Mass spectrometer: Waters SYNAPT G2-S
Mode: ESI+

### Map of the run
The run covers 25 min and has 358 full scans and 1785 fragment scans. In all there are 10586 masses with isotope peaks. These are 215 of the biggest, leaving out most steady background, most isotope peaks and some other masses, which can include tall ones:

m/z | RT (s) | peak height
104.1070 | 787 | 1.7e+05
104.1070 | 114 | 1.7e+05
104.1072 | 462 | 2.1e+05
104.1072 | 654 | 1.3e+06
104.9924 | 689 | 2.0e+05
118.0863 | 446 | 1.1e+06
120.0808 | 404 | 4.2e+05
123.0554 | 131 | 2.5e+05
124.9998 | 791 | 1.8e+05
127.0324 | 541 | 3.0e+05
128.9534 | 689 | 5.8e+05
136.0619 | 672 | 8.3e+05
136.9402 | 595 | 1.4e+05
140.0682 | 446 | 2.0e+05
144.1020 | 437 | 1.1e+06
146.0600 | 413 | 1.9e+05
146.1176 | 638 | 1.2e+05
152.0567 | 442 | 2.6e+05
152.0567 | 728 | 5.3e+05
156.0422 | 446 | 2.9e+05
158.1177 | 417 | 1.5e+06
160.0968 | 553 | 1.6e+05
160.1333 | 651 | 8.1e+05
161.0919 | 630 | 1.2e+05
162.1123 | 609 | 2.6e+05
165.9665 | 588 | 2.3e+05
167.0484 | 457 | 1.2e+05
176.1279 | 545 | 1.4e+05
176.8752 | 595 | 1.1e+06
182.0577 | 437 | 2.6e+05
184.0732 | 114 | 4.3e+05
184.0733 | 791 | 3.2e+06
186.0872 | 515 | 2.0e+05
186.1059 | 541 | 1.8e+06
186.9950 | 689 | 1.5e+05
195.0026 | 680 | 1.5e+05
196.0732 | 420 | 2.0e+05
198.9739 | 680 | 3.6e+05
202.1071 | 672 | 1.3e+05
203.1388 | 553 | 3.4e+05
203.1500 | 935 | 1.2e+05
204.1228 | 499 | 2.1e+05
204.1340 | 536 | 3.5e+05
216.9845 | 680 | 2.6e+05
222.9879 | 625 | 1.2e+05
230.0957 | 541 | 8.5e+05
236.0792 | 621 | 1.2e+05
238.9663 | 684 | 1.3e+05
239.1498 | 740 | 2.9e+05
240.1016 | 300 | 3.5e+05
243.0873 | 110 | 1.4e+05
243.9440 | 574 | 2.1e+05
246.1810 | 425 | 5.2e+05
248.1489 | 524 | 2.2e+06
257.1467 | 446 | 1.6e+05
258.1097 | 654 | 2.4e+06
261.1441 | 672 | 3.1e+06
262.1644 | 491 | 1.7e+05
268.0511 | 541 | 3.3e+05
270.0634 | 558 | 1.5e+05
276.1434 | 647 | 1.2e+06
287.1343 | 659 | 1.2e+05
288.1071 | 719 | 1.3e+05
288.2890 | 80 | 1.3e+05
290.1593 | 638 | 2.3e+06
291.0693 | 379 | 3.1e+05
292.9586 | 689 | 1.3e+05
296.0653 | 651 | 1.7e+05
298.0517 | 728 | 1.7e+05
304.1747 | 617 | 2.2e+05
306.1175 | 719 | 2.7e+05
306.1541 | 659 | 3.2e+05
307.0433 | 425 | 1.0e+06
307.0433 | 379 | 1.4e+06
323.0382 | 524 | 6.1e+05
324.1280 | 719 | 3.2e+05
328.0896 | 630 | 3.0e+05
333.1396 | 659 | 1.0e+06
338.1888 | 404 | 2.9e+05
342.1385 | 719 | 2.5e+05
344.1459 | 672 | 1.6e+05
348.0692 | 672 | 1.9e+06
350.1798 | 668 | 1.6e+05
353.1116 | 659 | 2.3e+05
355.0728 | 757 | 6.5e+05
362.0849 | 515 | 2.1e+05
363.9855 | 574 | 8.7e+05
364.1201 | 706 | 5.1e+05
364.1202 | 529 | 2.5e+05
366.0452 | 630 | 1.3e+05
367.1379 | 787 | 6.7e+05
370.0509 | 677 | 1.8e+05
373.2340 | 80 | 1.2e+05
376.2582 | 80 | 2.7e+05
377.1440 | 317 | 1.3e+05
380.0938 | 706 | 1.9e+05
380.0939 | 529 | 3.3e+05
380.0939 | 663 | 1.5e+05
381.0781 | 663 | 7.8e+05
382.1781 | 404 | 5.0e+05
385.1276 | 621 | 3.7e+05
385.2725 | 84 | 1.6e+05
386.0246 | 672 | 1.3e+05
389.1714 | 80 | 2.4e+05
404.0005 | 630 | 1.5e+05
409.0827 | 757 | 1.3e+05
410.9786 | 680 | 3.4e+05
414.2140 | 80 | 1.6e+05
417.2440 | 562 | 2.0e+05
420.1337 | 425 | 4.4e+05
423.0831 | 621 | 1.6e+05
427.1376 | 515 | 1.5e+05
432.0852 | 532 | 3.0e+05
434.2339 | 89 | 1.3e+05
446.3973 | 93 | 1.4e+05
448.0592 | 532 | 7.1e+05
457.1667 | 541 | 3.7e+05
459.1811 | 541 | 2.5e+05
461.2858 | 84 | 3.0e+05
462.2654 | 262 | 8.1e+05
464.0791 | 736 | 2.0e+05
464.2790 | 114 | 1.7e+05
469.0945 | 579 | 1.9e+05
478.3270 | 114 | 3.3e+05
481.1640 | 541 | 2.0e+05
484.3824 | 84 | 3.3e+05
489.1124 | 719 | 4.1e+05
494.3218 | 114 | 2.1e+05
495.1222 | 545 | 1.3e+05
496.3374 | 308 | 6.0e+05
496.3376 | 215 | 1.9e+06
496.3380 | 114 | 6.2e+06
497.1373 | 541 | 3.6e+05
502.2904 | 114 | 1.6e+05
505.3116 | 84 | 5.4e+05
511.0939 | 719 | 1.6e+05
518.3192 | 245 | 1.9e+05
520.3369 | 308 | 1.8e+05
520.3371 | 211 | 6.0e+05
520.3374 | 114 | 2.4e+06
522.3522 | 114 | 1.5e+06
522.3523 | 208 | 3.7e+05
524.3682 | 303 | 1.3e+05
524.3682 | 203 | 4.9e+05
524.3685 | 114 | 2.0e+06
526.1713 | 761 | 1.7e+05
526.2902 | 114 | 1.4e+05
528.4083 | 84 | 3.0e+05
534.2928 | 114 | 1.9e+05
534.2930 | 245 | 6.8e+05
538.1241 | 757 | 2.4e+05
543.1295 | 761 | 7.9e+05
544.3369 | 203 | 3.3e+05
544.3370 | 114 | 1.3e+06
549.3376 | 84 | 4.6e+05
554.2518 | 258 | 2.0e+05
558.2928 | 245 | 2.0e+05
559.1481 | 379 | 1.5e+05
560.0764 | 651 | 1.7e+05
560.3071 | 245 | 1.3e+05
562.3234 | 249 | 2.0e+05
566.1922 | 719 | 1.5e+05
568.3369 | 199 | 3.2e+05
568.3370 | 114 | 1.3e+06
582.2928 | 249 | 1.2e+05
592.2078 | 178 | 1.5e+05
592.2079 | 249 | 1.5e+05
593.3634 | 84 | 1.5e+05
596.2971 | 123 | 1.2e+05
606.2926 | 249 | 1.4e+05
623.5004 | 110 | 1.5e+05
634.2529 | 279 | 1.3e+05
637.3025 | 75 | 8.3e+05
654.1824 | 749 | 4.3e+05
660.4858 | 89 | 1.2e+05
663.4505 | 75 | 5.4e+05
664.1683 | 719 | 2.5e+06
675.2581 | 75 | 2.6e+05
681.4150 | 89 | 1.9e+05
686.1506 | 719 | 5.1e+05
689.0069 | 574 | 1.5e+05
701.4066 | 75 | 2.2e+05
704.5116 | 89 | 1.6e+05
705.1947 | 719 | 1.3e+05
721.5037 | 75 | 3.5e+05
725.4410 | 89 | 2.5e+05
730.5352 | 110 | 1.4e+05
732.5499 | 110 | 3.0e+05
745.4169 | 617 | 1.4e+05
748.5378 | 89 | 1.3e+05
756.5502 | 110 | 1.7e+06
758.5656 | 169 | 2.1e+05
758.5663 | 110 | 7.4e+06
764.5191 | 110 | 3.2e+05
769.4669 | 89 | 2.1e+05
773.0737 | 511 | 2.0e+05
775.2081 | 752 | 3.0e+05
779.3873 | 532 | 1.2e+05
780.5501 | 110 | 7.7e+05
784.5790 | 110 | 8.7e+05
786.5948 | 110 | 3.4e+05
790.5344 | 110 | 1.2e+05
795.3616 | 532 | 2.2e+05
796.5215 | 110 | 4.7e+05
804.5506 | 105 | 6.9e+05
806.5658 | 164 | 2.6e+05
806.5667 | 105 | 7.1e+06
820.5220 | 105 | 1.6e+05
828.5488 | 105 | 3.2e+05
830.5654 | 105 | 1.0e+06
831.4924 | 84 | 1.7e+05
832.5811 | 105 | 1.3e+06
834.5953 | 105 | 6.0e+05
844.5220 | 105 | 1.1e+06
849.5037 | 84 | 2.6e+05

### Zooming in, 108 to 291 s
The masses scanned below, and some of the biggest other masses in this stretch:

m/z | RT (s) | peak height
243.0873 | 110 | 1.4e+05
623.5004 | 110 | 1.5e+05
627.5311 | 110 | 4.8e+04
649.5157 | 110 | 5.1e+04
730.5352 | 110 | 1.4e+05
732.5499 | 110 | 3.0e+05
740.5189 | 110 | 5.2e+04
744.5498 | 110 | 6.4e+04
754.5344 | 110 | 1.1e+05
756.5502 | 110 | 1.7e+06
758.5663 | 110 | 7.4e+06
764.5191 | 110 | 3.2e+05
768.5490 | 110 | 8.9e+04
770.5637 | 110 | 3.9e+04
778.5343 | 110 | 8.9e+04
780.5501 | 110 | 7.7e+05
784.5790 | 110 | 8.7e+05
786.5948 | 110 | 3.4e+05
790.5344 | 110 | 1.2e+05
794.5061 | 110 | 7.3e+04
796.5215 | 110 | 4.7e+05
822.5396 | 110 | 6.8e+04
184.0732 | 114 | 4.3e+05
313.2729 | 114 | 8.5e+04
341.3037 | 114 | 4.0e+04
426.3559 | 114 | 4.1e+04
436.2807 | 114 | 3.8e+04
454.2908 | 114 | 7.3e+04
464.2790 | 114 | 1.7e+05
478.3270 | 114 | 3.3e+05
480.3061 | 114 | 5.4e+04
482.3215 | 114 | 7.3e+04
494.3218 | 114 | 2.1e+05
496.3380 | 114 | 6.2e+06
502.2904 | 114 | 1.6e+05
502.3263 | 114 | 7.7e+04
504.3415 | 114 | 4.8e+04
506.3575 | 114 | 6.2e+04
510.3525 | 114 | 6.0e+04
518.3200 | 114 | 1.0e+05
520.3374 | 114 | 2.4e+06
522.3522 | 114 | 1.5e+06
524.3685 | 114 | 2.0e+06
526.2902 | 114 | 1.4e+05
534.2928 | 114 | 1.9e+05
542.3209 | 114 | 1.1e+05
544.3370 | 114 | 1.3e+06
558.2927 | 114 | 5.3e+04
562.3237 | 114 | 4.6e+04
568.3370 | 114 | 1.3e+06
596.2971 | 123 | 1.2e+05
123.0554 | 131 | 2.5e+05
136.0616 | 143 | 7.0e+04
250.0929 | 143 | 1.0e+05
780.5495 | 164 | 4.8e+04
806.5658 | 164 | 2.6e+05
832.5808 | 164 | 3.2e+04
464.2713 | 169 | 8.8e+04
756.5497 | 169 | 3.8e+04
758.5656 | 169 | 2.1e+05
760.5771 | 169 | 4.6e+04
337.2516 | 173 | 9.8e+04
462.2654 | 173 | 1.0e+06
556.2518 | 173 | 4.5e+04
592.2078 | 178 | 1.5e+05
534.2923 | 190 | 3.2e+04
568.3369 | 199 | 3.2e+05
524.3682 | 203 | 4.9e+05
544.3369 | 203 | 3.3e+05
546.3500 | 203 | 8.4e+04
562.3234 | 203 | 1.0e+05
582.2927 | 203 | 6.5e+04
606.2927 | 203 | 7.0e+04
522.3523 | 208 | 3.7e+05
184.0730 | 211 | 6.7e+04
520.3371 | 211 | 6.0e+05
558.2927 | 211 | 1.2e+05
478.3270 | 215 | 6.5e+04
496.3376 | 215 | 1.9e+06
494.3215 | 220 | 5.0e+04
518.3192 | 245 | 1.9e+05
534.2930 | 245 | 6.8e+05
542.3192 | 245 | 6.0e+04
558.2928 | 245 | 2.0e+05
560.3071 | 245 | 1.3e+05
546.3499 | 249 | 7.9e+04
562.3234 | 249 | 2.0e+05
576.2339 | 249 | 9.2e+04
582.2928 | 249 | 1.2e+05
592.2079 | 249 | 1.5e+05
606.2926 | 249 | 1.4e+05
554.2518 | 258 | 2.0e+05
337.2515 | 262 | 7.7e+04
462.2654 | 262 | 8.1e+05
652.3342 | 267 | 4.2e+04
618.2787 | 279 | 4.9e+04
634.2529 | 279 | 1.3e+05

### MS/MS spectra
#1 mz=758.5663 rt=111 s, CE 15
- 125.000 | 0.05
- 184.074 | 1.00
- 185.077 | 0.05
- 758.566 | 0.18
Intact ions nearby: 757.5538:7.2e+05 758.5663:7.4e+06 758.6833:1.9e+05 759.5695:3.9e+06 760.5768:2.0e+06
Lipid PC 34:2 (C42H80NO8P, [M+H]+); chains and positions are not fixed. Confidence 0.97.

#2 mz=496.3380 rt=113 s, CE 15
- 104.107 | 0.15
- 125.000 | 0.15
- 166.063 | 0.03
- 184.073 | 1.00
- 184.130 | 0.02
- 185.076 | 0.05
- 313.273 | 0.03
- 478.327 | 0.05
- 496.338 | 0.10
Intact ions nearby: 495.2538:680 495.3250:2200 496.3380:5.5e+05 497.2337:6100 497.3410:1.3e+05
lysophosphatidylcholine; LPC 16:0; C24H50NO7P; [M+H]+. Branching and the place of the chain on the backbone are not determined.

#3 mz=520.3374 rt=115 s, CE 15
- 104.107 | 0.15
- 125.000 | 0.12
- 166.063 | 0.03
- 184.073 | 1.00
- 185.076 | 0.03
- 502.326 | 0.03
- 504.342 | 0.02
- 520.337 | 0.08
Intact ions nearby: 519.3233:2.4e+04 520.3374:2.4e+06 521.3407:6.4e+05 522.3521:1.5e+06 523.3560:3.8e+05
Level 3: LPC 18:2 | C26H50NO7P | [M+H]+.

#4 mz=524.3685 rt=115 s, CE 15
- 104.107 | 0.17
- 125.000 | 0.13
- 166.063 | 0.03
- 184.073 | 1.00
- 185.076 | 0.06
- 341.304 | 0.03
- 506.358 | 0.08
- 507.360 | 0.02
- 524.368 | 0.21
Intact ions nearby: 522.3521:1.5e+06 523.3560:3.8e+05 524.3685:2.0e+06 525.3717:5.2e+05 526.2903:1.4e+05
LPC 18:0, C26H54NO7P, [M+H]+; lysophosphatidylcholine by its class-specific fragments. The spectrum gives chain length, not branching or attachment site.

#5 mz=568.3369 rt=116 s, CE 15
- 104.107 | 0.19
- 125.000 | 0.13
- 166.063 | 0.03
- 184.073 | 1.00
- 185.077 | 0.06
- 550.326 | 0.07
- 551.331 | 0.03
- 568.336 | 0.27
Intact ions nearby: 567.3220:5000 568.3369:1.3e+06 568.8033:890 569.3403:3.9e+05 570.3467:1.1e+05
LPC 22:6, C30H50NO7P, [M+H]+; lysophosphatidylcholine by its class-specific fragments.

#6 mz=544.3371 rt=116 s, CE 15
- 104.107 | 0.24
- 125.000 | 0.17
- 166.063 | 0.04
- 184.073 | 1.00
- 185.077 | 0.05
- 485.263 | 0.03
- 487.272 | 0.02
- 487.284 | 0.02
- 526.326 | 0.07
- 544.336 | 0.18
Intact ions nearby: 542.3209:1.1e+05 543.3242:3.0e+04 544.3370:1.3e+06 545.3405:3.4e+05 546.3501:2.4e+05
Lipid LPC 20:4 (C28H50NO7P, [M+H]+); chains and positions are not fixed. Confidence 0.90.

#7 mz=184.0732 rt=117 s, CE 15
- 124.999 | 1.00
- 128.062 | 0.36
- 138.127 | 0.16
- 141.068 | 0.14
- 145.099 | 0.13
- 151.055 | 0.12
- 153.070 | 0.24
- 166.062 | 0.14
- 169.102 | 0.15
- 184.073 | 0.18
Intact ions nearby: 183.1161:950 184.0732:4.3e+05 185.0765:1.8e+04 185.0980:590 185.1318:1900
Comes out with scan 1, which has this ion among its fragments, so it may be a piece broken off in the ion source. From this scan alone: Mass differences fit HNCO to 141.068. The ion is C5H15NO4P+. A better scan would help confirm this. Some main peaks are unassigned, so the spectrum may be mixed.

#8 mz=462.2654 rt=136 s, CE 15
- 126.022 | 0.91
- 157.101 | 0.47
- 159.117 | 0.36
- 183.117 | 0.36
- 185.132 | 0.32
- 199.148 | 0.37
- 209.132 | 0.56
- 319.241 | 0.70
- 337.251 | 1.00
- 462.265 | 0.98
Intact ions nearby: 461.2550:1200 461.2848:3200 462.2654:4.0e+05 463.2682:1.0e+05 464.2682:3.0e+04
Tentative composition C26H40NO4S+. Confidence 0.64.

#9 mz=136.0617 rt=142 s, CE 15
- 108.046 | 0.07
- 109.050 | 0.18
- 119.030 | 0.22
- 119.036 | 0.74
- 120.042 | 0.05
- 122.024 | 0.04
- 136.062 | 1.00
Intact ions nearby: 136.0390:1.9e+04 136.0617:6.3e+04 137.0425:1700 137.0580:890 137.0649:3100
The ion is C5H6N5+. Confidence 0.98. Likely class: Imidazopyrimidines.

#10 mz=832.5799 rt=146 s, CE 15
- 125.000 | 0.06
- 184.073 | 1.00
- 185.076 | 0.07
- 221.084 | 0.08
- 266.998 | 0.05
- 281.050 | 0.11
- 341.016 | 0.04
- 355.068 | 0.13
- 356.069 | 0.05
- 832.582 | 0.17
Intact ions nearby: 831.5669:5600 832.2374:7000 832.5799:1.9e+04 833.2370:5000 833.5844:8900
PC 40:7, C48H82NO8P, [M+H]+; phosphatidylcholine by its class-specific fragments. Only the total of carbons and double bonds is known.

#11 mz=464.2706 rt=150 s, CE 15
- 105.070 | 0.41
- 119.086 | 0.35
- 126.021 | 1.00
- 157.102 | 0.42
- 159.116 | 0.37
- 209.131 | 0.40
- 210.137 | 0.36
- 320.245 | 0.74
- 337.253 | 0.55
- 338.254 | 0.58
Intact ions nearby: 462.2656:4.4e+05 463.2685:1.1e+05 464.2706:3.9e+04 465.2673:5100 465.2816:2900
Small ions: 119.086 C9H11+, 105.070 C8H9+.

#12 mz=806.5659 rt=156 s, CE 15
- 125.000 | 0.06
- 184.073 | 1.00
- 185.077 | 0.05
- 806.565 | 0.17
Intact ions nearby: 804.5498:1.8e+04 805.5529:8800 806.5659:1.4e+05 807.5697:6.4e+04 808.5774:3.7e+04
Likely formula C46H80NO8P ([M+H]+, ion C46H81NO8P+). Confidence 0.94.

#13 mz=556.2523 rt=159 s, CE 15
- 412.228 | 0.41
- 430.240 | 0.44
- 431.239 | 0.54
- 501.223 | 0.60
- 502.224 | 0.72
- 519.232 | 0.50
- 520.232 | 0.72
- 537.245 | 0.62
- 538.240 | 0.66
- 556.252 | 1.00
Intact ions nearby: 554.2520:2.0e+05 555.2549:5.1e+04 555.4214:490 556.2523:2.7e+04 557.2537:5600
Mass differences fit 3 H2O to 502.224.

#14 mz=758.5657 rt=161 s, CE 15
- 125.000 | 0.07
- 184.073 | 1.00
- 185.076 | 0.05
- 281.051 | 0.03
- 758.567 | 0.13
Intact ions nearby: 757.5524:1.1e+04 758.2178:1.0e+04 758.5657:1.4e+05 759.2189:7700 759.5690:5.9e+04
Level 3: PC 34:2 | C42H80NO8P | [M+H]+. Sum composition; the individual chains are not resolved.

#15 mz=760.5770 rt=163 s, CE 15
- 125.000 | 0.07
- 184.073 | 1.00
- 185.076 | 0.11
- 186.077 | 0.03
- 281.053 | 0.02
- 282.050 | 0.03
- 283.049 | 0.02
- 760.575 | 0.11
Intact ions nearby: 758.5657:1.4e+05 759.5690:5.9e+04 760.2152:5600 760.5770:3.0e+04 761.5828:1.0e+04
Likely formula C42H82NO8P ([M+H]+, ion C42H83NO8P+). Confidence 0.95.

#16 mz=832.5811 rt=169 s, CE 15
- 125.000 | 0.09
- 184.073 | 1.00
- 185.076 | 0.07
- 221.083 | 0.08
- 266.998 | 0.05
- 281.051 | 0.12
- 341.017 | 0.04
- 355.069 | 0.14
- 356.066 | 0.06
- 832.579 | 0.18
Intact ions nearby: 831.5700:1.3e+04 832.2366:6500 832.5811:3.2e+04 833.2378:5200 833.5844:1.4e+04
Fragments are those of a phosphatidylcholine. Mass fits PC 40:7, C48H82NO8P, as [M+H]+. Sum composition; the individual chains are not resolved.

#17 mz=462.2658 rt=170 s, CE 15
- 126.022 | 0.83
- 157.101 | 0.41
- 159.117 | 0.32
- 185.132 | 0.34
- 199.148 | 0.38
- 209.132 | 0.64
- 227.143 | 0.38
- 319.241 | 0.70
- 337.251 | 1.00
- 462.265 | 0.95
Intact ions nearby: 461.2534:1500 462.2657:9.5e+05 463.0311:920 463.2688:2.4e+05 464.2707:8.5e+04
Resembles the [M+H-2H2O]+ spectrum of Taurodeoxycholic acid (CC(CCC(=O)NCCS(=O)(=O)O)C1CCC2C3CCC4CC(O)CCC4(C)C3CC(O)C12C, m/z 464.2829); the precursor differs by -H2. That gives C26H40NO4S+. Treat the relationship as a lead only.

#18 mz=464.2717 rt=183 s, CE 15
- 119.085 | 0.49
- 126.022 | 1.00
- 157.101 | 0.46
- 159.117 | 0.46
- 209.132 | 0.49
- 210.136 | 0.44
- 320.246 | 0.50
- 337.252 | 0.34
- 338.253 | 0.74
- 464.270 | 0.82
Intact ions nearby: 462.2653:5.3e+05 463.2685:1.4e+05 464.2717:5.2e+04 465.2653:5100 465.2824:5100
Small ions: 159.117 C12H15+, 157.101 C12H13+, 119.085 C9H11+.

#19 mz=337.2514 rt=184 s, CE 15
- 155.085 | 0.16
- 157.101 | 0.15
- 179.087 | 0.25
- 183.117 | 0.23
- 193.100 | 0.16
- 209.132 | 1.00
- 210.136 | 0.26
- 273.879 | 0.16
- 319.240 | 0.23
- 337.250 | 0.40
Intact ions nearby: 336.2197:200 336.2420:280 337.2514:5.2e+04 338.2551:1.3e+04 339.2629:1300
This mass peaks at the same time as that of scan 8, whose fragments include this mass, so it may be a piece formed before the scan. Going by this scan only: Reads as calcium adduct ion (CaC18H37N2O+). Confidence 0.60.

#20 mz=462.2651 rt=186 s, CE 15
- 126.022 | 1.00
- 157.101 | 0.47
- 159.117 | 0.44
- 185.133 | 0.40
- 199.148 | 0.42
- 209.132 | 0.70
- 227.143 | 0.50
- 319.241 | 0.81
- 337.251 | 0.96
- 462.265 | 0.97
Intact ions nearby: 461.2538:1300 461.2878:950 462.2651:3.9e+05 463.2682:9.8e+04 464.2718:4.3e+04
Tentative composition C26H40NO4S+. Confidence 0.64.

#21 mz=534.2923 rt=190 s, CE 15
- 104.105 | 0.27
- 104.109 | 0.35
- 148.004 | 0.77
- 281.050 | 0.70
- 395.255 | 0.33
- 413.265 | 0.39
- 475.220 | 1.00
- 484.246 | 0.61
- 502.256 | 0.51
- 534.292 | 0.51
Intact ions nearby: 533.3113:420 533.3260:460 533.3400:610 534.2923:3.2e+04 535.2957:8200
Mass differences fit C3H9N to 475.220. Tentative composition C24H50KNO7P+. A better scan would help confirm this.

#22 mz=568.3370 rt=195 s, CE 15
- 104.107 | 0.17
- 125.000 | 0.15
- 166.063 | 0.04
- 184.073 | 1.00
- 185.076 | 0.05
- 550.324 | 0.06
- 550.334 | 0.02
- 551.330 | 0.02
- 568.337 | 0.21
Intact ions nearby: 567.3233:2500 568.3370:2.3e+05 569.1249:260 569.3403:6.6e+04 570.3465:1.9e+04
LPC 22:6, C30H50NO7P, [M+H]+; lysophosphatidylcholine by its class-specific fragments.

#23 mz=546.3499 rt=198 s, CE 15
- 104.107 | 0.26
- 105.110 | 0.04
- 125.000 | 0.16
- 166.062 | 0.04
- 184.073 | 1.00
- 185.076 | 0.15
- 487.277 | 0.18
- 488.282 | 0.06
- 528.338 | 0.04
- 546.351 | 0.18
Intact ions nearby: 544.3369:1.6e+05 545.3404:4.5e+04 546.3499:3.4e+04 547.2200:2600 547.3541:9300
The ion is C26H54NNaO7P+. Confidence 0.98.

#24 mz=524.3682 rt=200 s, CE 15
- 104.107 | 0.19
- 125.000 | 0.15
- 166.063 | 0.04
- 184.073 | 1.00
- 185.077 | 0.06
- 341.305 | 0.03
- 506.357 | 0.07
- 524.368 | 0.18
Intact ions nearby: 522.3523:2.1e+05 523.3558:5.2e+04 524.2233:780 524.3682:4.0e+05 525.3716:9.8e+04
Comes out with scan 23, and together they fit one molecule, C26H54NO7P, as [M+Na]+ there and [M+H]+ here. Fragments are those of a lysophosphatidylcholine. Mass fits LPC 18:0, C26H54NO7P, as [M+H]+.

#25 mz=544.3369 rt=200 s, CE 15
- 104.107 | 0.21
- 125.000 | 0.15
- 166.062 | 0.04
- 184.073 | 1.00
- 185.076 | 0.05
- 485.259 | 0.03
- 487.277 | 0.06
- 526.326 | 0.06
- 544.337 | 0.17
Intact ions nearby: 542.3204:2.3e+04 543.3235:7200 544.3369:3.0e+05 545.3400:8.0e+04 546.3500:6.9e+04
Level 3: LPC 20:4 | C28H50NO7P | [M+H]+.

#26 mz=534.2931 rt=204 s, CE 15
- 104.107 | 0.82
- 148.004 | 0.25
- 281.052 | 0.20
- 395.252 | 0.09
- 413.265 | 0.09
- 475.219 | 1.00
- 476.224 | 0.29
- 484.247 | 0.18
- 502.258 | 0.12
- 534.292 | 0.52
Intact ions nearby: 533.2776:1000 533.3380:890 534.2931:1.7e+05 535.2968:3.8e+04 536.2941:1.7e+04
Small ions: 104.107 C5H14NO+. Often a marker: 104.107 (choline); isomers are possible.

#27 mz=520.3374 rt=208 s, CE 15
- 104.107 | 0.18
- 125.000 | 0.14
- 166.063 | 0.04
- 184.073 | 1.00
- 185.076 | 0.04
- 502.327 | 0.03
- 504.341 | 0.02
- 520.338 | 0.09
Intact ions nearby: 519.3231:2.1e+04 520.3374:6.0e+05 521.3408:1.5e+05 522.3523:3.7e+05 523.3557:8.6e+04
lysophosphatidylcholine; LPC 18:2; C26H50NO7P; [M+H]+. Double-bond position and branching are not determined.

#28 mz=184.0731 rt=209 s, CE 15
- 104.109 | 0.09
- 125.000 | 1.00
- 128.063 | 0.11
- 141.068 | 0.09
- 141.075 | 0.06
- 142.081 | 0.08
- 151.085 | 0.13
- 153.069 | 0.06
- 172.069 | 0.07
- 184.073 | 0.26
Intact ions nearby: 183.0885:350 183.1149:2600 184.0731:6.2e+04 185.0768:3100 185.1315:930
Mass differences fit C3H9N to 125.000. Tentative composition C5H15NO4P+. May be an in-source fragment. Confidence 0.62.

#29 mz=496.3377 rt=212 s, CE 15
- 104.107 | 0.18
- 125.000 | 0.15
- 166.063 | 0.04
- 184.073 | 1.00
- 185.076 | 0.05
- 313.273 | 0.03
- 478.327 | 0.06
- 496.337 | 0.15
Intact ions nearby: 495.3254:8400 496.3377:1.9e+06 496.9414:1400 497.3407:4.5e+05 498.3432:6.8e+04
lysophosphatidylcholine; LPC 16:0; C24H50NO7P; [M+H]+.

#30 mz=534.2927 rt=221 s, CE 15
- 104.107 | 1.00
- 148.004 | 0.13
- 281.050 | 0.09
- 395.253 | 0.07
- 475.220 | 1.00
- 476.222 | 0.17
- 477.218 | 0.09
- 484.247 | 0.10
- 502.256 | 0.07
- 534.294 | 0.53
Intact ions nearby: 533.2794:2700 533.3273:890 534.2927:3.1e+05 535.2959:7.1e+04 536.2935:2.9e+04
Likely the lipid LPC 16:0 (C24H50NO7P, [M+K]+).

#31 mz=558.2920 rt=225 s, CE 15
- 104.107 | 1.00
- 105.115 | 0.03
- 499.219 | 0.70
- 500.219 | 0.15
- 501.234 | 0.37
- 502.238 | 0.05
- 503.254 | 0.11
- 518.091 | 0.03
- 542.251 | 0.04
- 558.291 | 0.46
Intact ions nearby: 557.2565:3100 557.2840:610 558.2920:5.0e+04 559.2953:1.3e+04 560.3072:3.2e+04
This mass peaks at the same time as that of scan 27, and together they fit one molecule, C26H50NO7P, as [M+H]+ there and [M+K]+ here. So this ion is probably C26H50KNO7P+.

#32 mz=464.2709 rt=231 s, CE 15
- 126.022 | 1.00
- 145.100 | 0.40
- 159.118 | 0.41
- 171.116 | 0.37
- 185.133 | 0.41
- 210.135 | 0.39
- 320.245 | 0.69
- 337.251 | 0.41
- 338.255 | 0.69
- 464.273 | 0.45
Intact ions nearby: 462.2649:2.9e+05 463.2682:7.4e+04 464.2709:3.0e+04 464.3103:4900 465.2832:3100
Small ions: 171.116 C13H15+.

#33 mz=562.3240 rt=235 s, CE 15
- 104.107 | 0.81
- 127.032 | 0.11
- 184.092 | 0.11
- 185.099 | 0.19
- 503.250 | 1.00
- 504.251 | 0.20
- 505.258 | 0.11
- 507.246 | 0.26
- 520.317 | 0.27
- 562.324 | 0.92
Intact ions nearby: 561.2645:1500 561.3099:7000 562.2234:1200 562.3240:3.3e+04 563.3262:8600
Mass differences fit C2H2O to 520.317. Tentative composition C26H54KNO7P+. This ion alone may not settle the call.

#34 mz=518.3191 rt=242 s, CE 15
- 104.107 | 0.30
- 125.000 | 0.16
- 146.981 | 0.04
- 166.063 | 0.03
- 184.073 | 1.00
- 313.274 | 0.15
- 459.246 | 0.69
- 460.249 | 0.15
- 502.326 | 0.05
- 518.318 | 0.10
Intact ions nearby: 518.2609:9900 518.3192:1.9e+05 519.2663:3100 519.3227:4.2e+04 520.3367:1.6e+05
This mass peaks at the same time as that of scan 30, and the two masses fit one molecule, C24H50NO7P, as [M+K]+ there and [M+Na]+ here. So this ion is probably C24H50NNaO7P+.

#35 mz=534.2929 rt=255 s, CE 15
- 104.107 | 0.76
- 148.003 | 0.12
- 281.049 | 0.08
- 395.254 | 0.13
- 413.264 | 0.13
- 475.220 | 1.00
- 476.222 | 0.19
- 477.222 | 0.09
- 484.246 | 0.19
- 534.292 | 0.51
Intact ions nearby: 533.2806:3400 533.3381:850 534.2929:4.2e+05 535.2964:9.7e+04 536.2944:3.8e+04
Small ions: 104.107 C5H14NO+. Often a marker: 104.107 (choline); isomers are possible.

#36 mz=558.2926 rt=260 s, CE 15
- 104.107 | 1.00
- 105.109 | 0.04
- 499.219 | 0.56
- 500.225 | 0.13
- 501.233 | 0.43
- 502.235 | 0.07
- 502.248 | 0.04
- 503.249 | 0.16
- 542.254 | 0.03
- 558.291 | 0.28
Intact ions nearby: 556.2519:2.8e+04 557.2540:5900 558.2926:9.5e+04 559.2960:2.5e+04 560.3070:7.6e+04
The ion is C26H50KNO7P+. This ion alone may not settle the call.

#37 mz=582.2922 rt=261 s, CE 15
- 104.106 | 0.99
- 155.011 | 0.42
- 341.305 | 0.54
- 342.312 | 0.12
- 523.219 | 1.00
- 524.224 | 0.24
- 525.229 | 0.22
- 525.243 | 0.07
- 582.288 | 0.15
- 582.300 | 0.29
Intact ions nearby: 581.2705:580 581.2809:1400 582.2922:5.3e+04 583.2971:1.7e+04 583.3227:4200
Tentative composition C28H50KNO7P+. Confidence 0.58.

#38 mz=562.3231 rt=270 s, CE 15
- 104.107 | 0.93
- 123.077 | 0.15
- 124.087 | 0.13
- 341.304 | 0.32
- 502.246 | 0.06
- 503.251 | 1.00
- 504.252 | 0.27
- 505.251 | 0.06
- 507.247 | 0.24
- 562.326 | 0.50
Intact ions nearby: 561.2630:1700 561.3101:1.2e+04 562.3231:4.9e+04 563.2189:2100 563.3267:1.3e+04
Mass differences fit C3H9N to 503.251. Tentative composition C26H54KNO7P+. A better scan would help confirm this.

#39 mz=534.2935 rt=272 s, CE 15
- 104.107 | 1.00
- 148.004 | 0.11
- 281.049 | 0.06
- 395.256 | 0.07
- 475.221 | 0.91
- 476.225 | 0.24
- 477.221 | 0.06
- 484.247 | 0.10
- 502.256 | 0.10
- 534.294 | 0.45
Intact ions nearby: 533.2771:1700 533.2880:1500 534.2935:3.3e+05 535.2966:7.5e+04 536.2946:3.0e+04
Likely the lipid LPC 16:0 (C24H50NO7P, [M+K]+). Confidence 0.83.

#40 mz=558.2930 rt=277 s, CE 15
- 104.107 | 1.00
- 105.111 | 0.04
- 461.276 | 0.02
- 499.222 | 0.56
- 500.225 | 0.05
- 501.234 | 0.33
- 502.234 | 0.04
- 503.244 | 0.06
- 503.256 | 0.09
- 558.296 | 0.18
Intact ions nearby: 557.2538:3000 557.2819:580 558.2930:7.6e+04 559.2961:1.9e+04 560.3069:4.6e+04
Mass differences fit C3H9N to 499.222. A weak lead: LPC 18:2, C26H50NO7P, [M+K]+. Confidence 0.66.

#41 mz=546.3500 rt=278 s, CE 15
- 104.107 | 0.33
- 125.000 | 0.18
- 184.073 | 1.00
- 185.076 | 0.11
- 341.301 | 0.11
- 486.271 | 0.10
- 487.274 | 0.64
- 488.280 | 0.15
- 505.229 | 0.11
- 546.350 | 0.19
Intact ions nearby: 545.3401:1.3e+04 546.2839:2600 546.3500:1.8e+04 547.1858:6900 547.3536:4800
The ion is C26H54NNaO7P+. This ion alone may not settle the call. Confidence 0.90.

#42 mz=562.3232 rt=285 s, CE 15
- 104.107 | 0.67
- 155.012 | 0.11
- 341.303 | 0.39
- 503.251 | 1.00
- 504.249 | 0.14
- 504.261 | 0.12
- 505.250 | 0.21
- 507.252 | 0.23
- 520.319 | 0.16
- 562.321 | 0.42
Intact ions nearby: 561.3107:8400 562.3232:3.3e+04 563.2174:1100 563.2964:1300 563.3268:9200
Mass differences fit C3H9N to 503.251. Small ions: 104.107 C5H14NO+. Often a marker: 104.107 (choline); isomers are possible.

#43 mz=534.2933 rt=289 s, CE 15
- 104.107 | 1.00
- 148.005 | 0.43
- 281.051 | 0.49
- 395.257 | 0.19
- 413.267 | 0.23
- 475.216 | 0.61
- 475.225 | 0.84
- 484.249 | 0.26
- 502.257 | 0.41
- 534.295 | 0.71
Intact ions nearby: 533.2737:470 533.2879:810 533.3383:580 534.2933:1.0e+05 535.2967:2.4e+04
Tentative composition C24H50KNO7P+. A better scan would help confirm this.

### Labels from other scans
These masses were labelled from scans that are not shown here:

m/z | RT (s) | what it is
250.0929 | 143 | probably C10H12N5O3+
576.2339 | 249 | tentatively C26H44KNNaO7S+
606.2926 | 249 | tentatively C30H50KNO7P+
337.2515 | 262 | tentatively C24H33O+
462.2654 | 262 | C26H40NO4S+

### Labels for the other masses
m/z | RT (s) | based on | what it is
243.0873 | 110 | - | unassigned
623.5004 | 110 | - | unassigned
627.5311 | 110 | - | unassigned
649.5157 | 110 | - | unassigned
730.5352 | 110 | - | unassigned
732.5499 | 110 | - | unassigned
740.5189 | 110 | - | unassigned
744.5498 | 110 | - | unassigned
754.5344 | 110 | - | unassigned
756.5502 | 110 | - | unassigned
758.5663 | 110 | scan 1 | PC 34:2, C42H80NO8P [M+H]+
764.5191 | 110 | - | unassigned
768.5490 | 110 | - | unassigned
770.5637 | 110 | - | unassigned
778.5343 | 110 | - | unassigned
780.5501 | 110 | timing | probably [M+Na]+ of the molecule that gives 758.5663 (PC 34:2)
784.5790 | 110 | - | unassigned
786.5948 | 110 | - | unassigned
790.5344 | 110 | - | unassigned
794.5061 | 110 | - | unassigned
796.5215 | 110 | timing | probably [M+K]+ of the molecule that gives 758.5663 (PC 34:2)
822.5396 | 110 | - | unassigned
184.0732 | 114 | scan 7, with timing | C5H15NO4P+, probably an in-source fragment of the molecule that gives 758.5663 (PC 34:2)
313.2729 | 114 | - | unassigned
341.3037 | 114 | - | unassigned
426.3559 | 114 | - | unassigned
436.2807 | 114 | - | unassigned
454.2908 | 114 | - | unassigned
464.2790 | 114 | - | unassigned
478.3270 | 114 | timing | probably [M+H-H2O]+ of the molecule that gives 496.3380 (LPC 16:0)
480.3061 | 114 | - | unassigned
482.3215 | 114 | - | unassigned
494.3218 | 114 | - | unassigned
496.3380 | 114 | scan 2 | LPC 16:0, C24H50NO7P [M+H]+
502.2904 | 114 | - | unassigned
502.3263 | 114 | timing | probably [M+H-H2O]+ of the molecule that gives 520.3374 (LPC 18:2)
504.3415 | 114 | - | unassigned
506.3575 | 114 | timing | probably [M+H-H2O]+ of the molecule that gives 524.3685 (LPC 18:0)
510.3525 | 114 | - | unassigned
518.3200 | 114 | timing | probably [M+Na]+ of the molecule that gives 496.3380 (LPC 16:0)
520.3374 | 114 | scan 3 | LPC 18:2, C26H50NO7P [M+H]+
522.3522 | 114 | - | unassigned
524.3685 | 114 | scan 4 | LPC 18:0, C26H54NO7P [M+H]+
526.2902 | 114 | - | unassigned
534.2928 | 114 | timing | probably [M+K]+ of the molecule that gives 496.3380 (LPC 16:0)
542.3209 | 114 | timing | probably [M+Na]+ of the molecule that gives 520.3374 (LPC 18:2)
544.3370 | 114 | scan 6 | LPC 20:4, C28H50NO7P [M+H]+
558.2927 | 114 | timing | probably [M+K]+ of the molecule that gives 520.3374 (LPC 18:2)
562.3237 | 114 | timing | probably [M+K]+ of the molecule that gives 524.3685 (LPC 18:0)
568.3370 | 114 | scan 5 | LPC 22:6, C30H50NO7P [M+H]+
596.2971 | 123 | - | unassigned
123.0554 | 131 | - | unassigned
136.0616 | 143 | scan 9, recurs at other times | C5H6N5+ (perhaps background, or a peak's tail)
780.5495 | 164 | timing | probably [M+Na]+ of the molecule that gives 758.5656 (PC 34:2)
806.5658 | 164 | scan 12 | probably C46H80NO8P [M+H]+
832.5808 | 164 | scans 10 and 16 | PC 40:7, C48H82NO8P [M+H]+
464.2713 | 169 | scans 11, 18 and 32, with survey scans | probably an isotope peak of 462.2654
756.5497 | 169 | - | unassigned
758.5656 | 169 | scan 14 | PC 34:2, C42H80NO8P [M+H]+
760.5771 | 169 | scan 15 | probably C42H82NO8P [M+H]+
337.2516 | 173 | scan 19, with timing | probably an in-source fragment of the molecule that gives 462.2654 (tentatively C26H40NO4S+)
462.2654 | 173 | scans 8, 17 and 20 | tentatively C26H40NO4S+
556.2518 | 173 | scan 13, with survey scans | probably an isotope peak of 554.2518
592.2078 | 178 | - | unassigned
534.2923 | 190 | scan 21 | tentatively C24H50KNO7P+
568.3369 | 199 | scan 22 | LPC 22:6, C30H50NO7P [M+H]+
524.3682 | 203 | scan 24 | LPC 18:0, C26H54NO7P [M+H]+
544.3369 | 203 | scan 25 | LPC 20:4, C28H50NO7P [M+H]+
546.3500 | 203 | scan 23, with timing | probably [M+Na]+ of the molecule that gives 524.3682 (LPC 18:0)
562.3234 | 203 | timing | probably [M+K]+ of the molecule that gives 524.3682 (LPC 18:0)
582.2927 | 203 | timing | probably [M+K]+ of the molecule that gives 544.3369 (LPC 20:4)
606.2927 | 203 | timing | probably [M+K]+ of the molecule that gives 568.3369 (LPC 22:6)
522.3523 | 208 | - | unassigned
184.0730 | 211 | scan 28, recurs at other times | tentatively C5H15NO4P+ (perhaps background, or a peak's tail)
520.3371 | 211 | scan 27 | LPC 18:2, C26H50NO7P [M+H]+
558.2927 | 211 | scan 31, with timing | probably [M+K]+ of the molecule that gives 520.3371 (LPC 18:2)
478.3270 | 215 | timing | probably [M+H-H2O]+ of the molecule that gives 496.3376 (LPC 16:0)
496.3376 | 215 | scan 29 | LPC 16:0, C24H50NO7P [M+H]+
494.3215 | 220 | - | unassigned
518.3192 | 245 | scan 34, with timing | probably [M+Na]+ of the molecule that gives 534.2930 (likely LPC 16:0)
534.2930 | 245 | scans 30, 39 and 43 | likely LPC 16:0, C24H50NO7P [M+K]+
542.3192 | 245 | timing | probably [M+Na]+ of the molecule that gives 558.2928 (tentatively LPC 18:2)
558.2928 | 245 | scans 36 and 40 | tentatively LPC 18:2, C26H50NO7P [M+K]+
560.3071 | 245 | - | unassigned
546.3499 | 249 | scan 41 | probably C26H54NNaO7P+
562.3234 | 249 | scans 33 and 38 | tentatively C26H54KNO7P+
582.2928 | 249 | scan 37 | tentatively C28H50KNO7P+
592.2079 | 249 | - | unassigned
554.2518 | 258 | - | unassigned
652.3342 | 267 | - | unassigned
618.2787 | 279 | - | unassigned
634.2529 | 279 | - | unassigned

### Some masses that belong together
- At 110 s, 4 masses probably come from one molecule, PC 34:2 (C42H80NO8P): 758.5663 [M+H]+, 780.5501 [M+Na]+, 796.5215 [M+K]+ and 184.0732 fragment.
- At 114 s, 4 masses probably come from one molecule, LPC 16:0 (C24H50NO7P): 496.3380 [M+H]+, 518.3200 [M+Na]+, 534.2928 [M+K]+ and 478.3270 [M+H-H2O]+.
- At 114 s, 4 masses probably come from one molecule, LPC 18:2 (C26H50NO7P): 520.3374 [M+H]+, 542.3209 [M+Na]+, 558.2927 [M+K]+ and 502.3263 [M+H-H2O]+.
- At 114 s, 3 masses probably come from one molecule, LPC 18:0 (C26H54NO7P): 524.3685 [M+H]+, 562.3237 [M+K]+ and 506.3575 [M+H-H2O]+.
- At 169 s, 2 masses probably come from one molecule, PC 34:2 (C42H80NO8P): 758.5656 [M+H]+ and 780.5495 [M+Na]+.
- At 199 s, 2 masses probably come from one molecule, LPC 22:6 (C30H50NO7P): 568.3369 [M+H]+ and 606.2927 [M+K]+.
- At 203 s, 3 masses probably come from one molecule, LPC 18:0 (C26H54NO7P): 524.3682 [M+H]+, 546.3500 [M+Na]+ and 562.3234 [M+K]+.
- At 203 s, 2 masses probably come from one molecule, LPC 20:4 (C28H50NO7P): 544.3369 [M+H]+ and 582.2927 [M+K]+.
- At 211 s, 2 masses probably come from one molecule, LPC 18:2 (C26H50NO7P): 520.3371 [M+H]+ and 558.2927 [M+K]+.
- At 215 s, 2 masses probably come from one molecule, LPC 16:0 (C24H50NO7P): 496.3376 [M+H]+ and 478.3270 [M+H-H2O]+.
- At 245 s, 2 masses probably come from one molecule, likely LPC 16:0 (C24H50NO7P): 534.2930 [M+K]+ and 518.3192 [M+Na]+.
- At 245 s, 2 masses probably come from one molecule, tentatively LPC 18:2 (C26H50NO7P): 558.2928 [M+K]+ and 542.3192 [M+Na]+.